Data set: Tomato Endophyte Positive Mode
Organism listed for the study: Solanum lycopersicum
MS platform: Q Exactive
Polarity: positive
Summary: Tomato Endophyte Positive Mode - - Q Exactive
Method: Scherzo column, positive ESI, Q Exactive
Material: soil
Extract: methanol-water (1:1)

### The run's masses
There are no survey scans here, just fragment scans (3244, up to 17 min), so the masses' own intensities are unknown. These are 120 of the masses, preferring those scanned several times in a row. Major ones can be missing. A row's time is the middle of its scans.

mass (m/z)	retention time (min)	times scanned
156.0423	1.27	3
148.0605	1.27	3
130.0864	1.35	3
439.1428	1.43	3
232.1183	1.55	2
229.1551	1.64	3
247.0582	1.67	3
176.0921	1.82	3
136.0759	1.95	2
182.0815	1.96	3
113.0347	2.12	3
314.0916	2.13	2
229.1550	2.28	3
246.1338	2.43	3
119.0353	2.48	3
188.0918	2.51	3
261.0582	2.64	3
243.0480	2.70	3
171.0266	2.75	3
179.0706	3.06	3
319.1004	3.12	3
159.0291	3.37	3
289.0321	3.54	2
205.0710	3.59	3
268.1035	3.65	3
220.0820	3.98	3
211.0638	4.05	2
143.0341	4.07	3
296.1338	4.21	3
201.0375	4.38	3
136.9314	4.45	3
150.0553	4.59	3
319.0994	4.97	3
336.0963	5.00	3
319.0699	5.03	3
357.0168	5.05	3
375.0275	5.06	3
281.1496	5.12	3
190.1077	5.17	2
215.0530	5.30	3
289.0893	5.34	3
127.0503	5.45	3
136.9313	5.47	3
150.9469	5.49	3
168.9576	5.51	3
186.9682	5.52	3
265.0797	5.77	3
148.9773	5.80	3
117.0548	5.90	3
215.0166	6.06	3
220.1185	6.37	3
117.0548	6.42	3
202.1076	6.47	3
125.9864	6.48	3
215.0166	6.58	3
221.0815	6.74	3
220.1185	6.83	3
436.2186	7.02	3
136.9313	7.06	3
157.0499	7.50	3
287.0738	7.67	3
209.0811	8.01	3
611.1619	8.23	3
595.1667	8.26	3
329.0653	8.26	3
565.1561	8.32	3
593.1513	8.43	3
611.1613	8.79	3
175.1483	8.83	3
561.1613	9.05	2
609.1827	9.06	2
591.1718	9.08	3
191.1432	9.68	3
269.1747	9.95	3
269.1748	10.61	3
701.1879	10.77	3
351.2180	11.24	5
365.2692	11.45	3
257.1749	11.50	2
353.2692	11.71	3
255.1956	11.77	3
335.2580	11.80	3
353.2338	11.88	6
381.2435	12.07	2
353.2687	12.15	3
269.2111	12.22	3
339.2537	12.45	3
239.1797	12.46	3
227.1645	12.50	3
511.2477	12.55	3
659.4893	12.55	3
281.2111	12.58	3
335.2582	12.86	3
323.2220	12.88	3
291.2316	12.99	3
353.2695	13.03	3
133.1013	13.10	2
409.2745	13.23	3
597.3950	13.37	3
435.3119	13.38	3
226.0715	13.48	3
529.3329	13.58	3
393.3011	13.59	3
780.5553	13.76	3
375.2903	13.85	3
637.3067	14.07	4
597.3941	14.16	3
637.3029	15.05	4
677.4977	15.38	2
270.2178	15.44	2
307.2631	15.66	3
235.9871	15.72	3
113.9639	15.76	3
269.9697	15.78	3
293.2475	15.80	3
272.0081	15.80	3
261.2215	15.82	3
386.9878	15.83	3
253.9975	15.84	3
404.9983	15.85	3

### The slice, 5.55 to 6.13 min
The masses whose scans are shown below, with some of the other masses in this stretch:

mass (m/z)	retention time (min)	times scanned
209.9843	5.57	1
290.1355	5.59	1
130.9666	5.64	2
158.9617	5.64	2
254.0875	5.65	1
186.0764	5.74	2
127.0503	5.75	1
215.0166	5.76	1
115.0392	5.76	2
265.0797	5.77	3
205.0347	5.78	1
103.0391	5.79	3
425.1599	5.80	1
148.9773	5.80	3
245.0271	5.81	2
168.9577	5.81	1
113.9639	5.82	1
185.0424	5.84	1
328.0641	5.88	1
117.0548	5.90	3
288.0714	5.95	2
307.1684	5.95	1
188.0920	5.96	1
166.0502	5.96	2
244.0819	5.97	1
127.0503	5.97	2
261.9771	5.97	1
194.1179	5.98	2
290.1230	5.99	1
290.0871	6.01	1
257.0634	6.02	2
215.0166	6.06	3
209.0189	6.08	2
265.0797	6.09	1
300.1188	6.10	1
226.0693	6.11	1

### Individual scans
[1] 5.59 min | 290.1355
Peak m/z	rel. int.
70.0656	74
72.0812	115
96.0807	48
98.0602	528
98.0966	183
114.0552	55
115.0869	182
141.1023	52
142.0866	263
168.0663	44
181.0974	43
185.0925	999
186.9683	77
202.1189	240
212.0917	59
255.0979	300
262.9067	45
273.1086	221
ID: Ion formula probably C11H20N3O6+. Confidence 0.61. Class: Carboxylic acids and derivatives.
Peaks: 70.0656 C4H8N+; 72.0812 C4H10N+; 96.0807 C6H10N+; 98.0602 C5H8NO+; 98.0966 C6H12N+; 114.0552 C5H8NO2+; 115.0869 C5H11N2O+; 141.1023 C7H13N2O+; 142.0866 C7H12NO2+; 168.0663 C8H10NO3+; 181.0974 C9H13N2O2+; 185.0925 C8H13N2O3+; 202.1189 C8H16N3O3+ loss of C3H4O3; 212.0917 C10H14NO4+ loss of CH6N2O2; 255.0979 C11H15N2O5+ loss of H2O + NH3; 273.1086 C11H17N2O6+ loss of NH3
Possible structures for C11H19N3O6 [M+H]+ (probability): 2-[(4-amino-4-oxobutan-2-yl)carbamoylamino]hexanedioic acid, CC(CC(N)=O)NC(=O)NC(CCCC(=O)O)C(=O)O 0.14; none of these 0.86

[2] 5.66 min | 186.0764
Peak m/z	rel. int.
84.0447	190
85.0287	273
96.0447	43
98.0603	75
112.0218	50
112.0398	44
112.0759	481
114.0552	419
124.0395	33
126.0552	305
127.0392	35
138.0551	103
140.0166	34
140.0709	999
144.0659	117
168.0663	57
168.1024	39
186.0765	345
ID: Level 3: related to the [M+H-H2O]+ ion of Monomethyl glutaric acid, COC(=O)CCCC(=O)O, with +C2H3NO (+57.0215 Da). Ion formula C8H12NO4+. The formula is firmer than the structure.
Peaks: 85.0287 C4H5O2+; 112.0398 C5H6NO2+ loss of C3H6O2; 112.0759 C6H10NO+ loss of C2H2O3; 114.0552 C5H8NO2+ loss of C3H4O2; 126.0552 C6H8NO2+ loss of C2H4O2; 138.0551 C7H8NO2+ loss of CH4O2; 140.0709 C7H10NO2+ loss of CH2O2; 168.0663 C8H10NO3+ loss of H2O; 186.0765 precursor

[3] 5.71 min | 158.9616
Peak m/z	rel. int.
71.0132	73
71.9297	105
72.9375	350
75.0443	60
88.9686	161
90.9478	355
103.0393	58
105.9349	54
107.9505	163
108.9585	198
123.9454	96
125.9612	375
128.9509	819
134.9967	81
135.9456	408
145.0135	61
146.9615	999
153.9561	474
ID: Likely salt cluster ion. Confidence 0.80.

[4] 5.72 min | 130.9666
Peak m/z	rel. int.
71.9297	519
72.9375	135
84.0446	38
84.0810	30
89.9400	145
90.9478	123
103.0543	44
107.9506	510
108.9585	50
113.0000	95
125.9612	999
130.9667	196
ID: Likely inorganic or metal-containing ion. Confidence 0.80.

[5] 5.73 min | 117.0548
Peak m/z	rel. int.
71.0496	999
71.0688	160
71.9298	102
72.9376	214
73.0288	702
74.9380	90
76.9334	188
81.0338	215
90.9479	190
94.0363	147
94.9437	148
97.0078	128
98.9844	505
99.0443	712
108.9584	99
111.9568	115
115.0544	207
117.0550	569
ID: Ion C5H9O3+, likely [M+H]+ of C5H8O3; structure open. Confidence 0.73.
Peaks: 71.0496 C4H7O+ loss of CH2O2; 73.0288 C3H5O2+ loss of C2H4O; 81.0338 C5H5O+ loss of 2 H2O; 99.0443 C5H7O2+ loss of H2O; 117.0550 precursor

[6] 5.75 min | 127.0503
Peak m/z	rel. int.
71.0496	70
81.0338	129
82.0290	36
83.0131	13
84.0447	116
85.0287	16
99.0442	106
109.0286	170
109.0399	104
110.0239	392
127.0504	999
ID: [M+H]+ of C5H6N2O2, probably Thymine, Cc1cnc(O)nc1O. Confidence 0.71. Class: Diazines.
Peaks: 71.0496 C4H7O+ loss of CN2O; 82.0290 C4H4NO+ loss of CH3NO; 84.0447 C4H6NO+ loss of HNCO; 109.0399 C5H5N2O+ loss of H2O; 110.0239 C5H4NO2+ loss of NH3; 127.0504 precursor
Possible structures for C5H6N2O2 [M+H]+ (probability): Thymine, Cc1cnc(O)nc1O 0.71; none of these 0.29

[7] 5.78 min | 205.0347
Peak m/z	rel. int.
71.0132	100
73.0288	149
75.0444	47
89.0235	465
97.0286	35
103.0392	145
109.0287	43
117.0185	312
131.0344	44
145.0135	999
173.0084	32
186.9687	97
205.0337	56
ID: Ion formula probably C7H9O7+. Confidence 0.81.
Peaks: 71.0132 C3H3O2+; 73.0288 C3H5O2+; 75.0444 C3H7O2+; 89.0235 C3H5O3+; 103.0392 C4H7O3+; 109.0287 C6H5O2+ loss of CH4O5; 117.0185 C4H5O4+ loss of C3H4O3; 131.0344 C5H7O4+ loss of C2H2O3; 145.0135 C5H5O5+ loss of C2H4O2; 205.0337 precursor

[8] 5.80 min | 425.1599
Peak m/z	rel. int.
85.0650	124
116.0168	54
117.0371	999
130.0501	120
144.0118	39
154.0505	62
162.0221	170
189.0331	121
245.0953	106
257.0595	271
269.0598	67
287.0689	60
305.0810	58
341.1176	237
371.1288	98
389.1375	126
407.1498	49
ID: Losses from the precursor: C6H12O6 to 245.0953. Fragments with one fitting formula: 154.0505 C7H8NO3+, 130.0501 C5H8NO3+, 85.0650 C5H9O+. Formula candidates: C16H29N2O9S+, score 0.12. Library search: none.

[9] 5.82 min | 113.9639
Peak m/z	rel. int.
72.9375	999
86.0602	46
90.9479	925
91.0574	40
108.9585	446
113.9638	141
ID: Probably not a sample metabolite as such: iron adduct ion, FeC2H4NO+. Confidence 0.97.

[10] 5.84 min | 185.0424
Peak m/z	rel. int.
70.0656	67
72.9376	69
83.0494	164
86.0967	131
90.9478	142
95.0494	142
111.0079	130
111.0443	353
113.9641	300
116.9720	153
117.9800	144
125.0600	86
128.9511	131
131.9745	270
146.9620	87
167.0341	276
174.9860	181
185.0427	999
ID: Fragments with one fitting formula: 111.0079 C5H3O3+, 83.0494 C5H7O+. Formula: undetermined. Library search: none.

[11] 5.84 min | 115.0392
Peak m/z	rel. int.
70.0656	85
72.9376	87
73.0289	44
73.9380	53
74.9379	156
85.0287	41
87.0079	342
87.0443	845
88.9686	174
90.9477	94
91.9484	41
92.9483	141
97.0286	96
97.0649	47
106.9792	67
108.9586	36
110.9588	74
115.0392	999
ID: Losses from the precursor: H2O to 97.0286, CO to 87.0443, C2H4 to 87.0079. Fragments with one fitting formula: 97.0286 C5H5O2+, 87.0443 C4H7O2+, 87.0079 C3H3O3+, 73.0289 C3H5O2+. Formula: undetermined. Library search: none.

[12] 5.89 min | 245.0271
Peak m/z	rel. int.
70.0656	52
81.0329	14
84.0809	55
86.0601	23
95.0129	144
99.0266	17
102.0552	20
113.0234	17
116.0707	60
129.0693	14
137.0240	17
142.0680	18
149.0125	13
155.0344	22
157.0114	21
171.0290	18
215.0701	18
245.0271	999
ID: Fragments with one fitting formula: 113.0234 C5H5O3+, 95.0129 C5H3O2+. Formula: undetermined. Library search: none.

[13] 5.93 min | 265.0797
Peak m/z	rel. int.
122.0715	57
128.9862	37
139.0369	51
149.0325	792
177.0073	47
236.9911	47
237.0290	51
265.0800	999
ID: [M+Na]+ of C10H14N2O5; probably Thymidine, Cc1cn(C2CC(O)C(CO)O2)c(=O)[nH]c1=O or a near isomer. Confidence 0.73. Class: Pyrimidine nucleosides.
Peaks: 139.0369 C5H8NaO3+; 149.0325 C5H6N2NaO2+; 265.0800 precursor
Possible structures for C10H14N2O5 [M+Na]+ (probability): Thymidine, Cc1cn(C2CC(O)C(CO)O2)c(=O)[nH]c1=O 0.37; none of these 0.63

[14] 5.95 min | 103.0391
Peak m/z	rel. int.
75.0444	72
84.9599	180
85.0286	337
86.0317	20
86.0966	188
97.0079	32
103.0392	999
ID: Losses from the precursor: H2O to 85.0286, CO to 75.0444. Fragments with one fitting formula: 85.0286 C4H5O2+, 75.0444 C3H7O2+. Formula: undetermined. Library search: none.

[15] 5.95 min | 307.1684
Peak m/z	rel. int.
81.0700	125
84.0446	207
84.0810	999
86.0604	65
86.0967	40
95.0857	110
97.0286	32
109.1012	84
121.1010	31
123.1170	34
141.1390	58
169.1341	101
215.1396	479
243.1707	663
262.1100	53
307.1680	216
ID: Fragments with one fitting formula: 169.1341 C9H17N2O+, 141.1390 C8H17N2+, 109.1012 C8H13+, 95.0857 C7H11+, 86.0604 C4H8NO+, 84.0810 C5H10N+, 84.0446 C4H6NO+, 81.0700 C6H9+. Possible markers: 84.0810 (lysine or pipecolate immonium), 84.0446 (glutamate or glutamine fragment). Formula candidates: C13H27N2O4S+, score 0.30. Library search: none.

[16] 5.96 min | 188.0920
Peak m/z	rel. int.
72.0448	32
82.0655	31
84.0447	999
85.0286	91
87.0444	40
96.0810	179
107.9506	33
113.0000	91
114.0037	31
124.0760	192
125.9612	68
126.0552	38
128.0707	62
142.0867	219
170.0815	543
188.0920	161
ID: Ion C8H14NO4+, likely [M+H]+ of C8H13NO4; structure open. Confidence 0.74. Class: Carboxylic acids and derivatives.
Peaks: 84.0447 C4H6NO+; 85.0286 C4H5O2+; 87.0444 C4H7O2+; 96.0810 C6H10N+ loss of C2H4O4; 124.0760 C7H10NO+ loss of CH2O2 + H2O; 128.0707 C6H10NO2+ loss of C2H4O2; 142.0867 C7H12NO2+ loss of CH2O2; 170.0815 C8H12NO3+ loss of H2O; 188.0920 precursor

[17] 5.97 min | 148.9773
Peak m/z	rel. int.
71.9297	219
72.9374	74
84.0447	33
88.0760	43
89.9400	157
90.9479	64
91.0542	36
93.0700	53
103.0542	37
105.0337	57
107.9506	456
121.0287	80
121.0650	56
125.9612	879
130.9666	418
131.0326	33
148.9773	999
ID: Probably not a sample metabolite as such: iron adduct ion, FeC2H7NO3+. Confidence 0.97.

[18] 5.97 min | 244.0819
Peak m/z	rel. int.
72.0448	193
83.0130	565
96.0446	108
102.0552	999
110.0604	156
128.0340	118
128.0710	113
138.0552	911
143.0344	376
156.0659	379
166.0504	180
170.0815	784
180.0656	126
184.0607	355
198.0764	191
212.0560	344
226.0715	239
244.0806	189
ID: Ion C10H14NO6+, likely [M+H]+ of C10H13NO6; structure open. Confidence 0.84.
Peaks: 72.0448 C3H6NO+; 83.0130 C4H3O2+; 96.0446 C5H6NO+; 102.0552 C4H8NO2+; 110.0604 C6H8NO+; 128.0340 C5H6NO3+; 128.0710 C6H10NO2+; 138.0552 C7H8NO2+; 143.0344 C6H7O4+; 156.0659 C7H10NO3+ loss of C3H4O3; 166.0504 C8H8NO3+ loss of C2H6O3; 170.0815 C8H12NO3+ loss of C2H2O3; 180.0656 C9H10NO3+ loss of CH2O2 + H2O; 184.0607 C8H10NO4+ loss of C2H4O2; 198.0764 C9H12NO4+ loss of CH2O2; 212.0560 C9H10NO5+ loss of CH4O; 226.0715 C10H12NO5+ loss of H2O; 244.0806 precursor

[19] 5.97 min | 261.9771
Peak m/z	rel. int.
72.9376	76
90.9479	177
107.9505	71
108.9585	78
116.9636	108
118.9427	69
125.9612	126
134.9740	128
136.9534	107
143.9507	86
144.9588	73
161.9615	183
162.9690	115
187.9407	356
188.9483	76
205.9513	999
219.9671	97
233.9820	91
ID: Likely inorganic or metal-containing ion. Confidence 0.80.

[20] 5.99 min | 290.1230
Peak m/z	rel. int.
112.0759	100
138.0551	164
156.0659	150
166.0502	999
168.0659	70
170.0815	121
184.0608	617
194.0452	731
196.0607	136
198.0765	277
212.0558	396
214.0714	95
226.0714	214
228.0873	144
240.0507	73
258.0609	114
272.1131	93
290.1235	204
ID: Ion formula probably C12H20NO7+. A better scan would help confirm this. Confidence 0.84.
Peaks: 112.0759 C6H10NO+; 138.0551 C7H8NO2+; 156.0659 C7H10NO3+; 168.0659 C8H10NO3+; 170.0815 C8H12NO3+; 184.0608 C8H10NO4+; 194.0452 C9H8NO4+; 196.0607 C9H10NO4+; 198.0765 C9H12NO4+ loss of C3H8O3; 212.0558 C9H10NO5+; 214.0714 C9H12NO5+ loss of C3H8O2; 226.0714 C10H12NO5+; 228.0873 C10H14NO5+ loss of C2H6O2; 272.1131 C12H18NO6+ loss of H2O; 290.1235 precursor

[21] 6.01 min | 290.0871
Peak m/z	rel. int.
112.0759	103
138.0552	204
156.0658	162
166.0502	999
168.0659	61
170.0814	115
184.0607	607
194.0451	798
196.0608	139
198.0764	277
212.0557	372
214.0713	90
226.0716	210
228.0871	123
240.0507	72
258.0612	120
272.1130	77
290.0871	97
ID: Composition C11H16NO8+; not identified further. Confidence 0.99. Class: Carboxylic acids and derivatives.
Peaks: 112.0759 C6H10NO+; 138.0552 C7H8NO2+; 156.0658 C7H10NO3+; 166.0502 C8H8NO3+; 168.0659 C8H10NO3+; 170.0814 C8H12NO3+; 184.0607 C8H10NO4+; 194.0451 C9H8NO4+; 196.0608 C9H10NO4+ loss of C2H6O4; 198.0764 C9H12NO4+ loss of C2H4O4; 212.0557 C9H10NO5+ loss of C2H6O3; 214.0713 C9H12NO5+ loss of C2H4O3; 226.0716 C10H12NO5+ loss of CH2O2 + H2O; 228.0871 C10H14NO5+ loss of CH2O3; 240.0507 C10H10NO6+; 258.0612 C10H12NO7+ loss of CH4O; 290.0871 precursor

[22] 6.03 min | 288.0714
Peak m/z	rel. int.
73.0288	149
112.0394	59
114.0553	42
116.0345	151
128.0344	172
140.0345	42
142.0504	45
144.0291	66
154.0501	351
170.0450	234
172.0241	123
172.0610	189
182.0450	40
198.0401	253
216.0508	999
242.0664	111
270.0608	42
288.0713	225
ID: Composition C11H14NO8+; not identified further. Confidence 0.93.
Peaks: 73.0288 C3H5O2+; 112.0394 C5H6NO2+; 114.0553 C5H8NO2+; 116.0345 C4H6NO3+; 128.0344 C5H6NO3+; 140.0345 C6H6NO3+; 142.0504 C6H8NO3+; 144.0291 C5H6NO4+; 154.0501 C7H8NO3+; 170.0450 C7H8NO4+; 172.0241 C6H6NO5+; 172.0610 C7H10NO4+; 198.0401 C8H8NO5+ loss of C3H6O3; 216.0508 C8H10NO6+ loss of C3H4O2; 242.0664 C10H12NO6+ loss of CH2O2; 270.0608 C11H12NO7+ loss of H2O; 288.0713 precursor

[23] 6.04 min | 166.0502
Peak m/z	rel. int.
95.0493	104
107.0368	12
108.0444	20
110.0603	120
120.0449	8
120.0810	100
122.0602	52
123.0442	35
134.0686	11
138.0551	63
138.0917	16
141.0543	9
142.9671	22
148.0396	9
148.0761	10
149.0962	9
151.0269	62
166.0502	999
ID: Ion C8H8NO3+, likely [M+H]+ of C8H7NO3; structure open. Confidence 0.88.
Peaks: 95.0493 C6H7O+ loss of C2HNO2; 107.0368 C6H5NO+•; 108.0444 C6H6NO+ loss of C2H2O2; 110.0603 C6H8NO+ loss of C2O2; 120.0449 C7H6NO+ loss of CH2O2; 122.0602 C7H8NO+ loss of CO2; 123.0442 C7H7O2+ loss of HNCO; 138.0551 C7H8NO2+ loss of CO; 148.0396 C8H6NO2+ loss of H2O; 151.0269 C7H5NO3+•; 166.0502 precursor
Possible structures for C8H7NO3 [M+H]+ (probability): Coixol, COc1ccc2nc(O)oc2c1 0.46; 5-methoxy-3H-1,3-benzoxazol-2-one, COc1ccc2oc(=O)[nH]c2c1 0.11; none of these 0.43

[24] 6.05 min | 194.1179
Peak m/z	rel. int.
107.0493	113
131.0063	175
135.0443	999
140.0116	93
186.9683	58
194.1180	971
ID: Composition C11H16NO2+; not identified further. A better scan would help confirm this. Confidence 0.98.
Peaks: 107.0493 C7H7O+ loss of C4H9NO; 135.0443 C8H7O2+ loss of C3H9N; 194.1180 precursor

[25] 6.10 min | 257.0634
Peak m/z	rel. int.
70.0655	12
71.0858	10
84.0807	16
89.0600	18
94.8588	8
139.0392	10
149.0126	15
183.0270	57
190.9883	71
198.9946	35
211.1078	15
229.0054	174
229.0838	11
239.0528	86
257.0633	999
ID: Ion formula probably C9H14NaO7+. A better scan would help confirm this.

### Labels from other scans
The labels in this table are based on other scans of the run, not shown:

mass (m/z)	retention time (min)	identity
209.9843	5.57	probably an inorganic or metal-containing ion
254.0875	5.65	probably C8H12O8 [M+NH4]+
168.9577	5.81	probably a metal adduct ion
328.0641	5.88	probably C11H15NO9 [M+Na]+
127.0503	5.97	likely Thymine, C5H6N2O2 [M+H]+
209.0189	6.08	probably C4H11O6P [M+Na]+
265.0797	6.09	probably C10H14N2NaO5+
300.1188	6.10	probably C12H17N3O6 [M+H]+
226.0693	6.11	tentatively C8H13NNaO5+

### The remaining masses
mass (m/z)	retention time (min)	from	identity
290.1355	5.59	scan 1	tentatively C11H20N3O6+
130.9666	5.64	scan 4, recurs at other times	probably an inorganic or metal-containing ion (perhaps background, or a peak's tail)
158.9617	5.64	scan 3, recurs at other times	probably a salt cluster ion (perhaps background, or a peak's tail)
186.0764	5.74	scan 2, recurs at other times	C8H12NO4+ (perhaps background, or a peak's tail)
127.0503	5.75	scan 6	likely Thymine, C5H6N2O2 [M+H]+
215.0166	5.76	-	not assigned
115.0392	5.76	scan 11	not assigned
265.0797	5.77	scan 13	likely Thymidine or an isomer, C10H14N2O5 [M+Na]+
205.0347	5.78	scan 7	tentatively C7H9O7+
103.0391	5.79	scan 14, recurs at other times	not assigned (perhaps background, or a peak's tail)
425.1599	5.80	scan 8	not assigned
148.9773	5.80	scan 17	probably an iron adduct ion
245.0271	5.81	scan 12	not assigned
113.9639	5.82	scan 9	probably an iron adduct ion
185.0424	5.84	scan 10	not assigned
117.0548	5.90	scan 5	probably C5H8O3 [M+H]+
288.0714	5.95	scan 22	C11H14NO8+
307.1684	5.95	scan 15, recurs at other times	not assigned (perhaps background, or a peak's tail)
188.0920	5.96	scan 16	probably C8H13NO4 [M+H]+
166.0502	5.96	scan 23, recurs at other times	probably C8H7NO3 [M+H]+ (perhaps background, or a peak's tail)
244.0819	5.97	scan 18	probably C10H13NO6 [M+H]+
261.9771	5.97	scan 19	probably an inorganic or metal-containing ion
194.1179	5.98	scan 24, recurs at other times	probably C11H16NO2+ (perhaps background, or a peak's tail)
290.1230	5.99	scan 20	tentatively C12H20NO7+
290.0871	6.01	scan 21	C11H16NO8+
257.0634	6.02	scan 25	tentatively C9H14NaO7+
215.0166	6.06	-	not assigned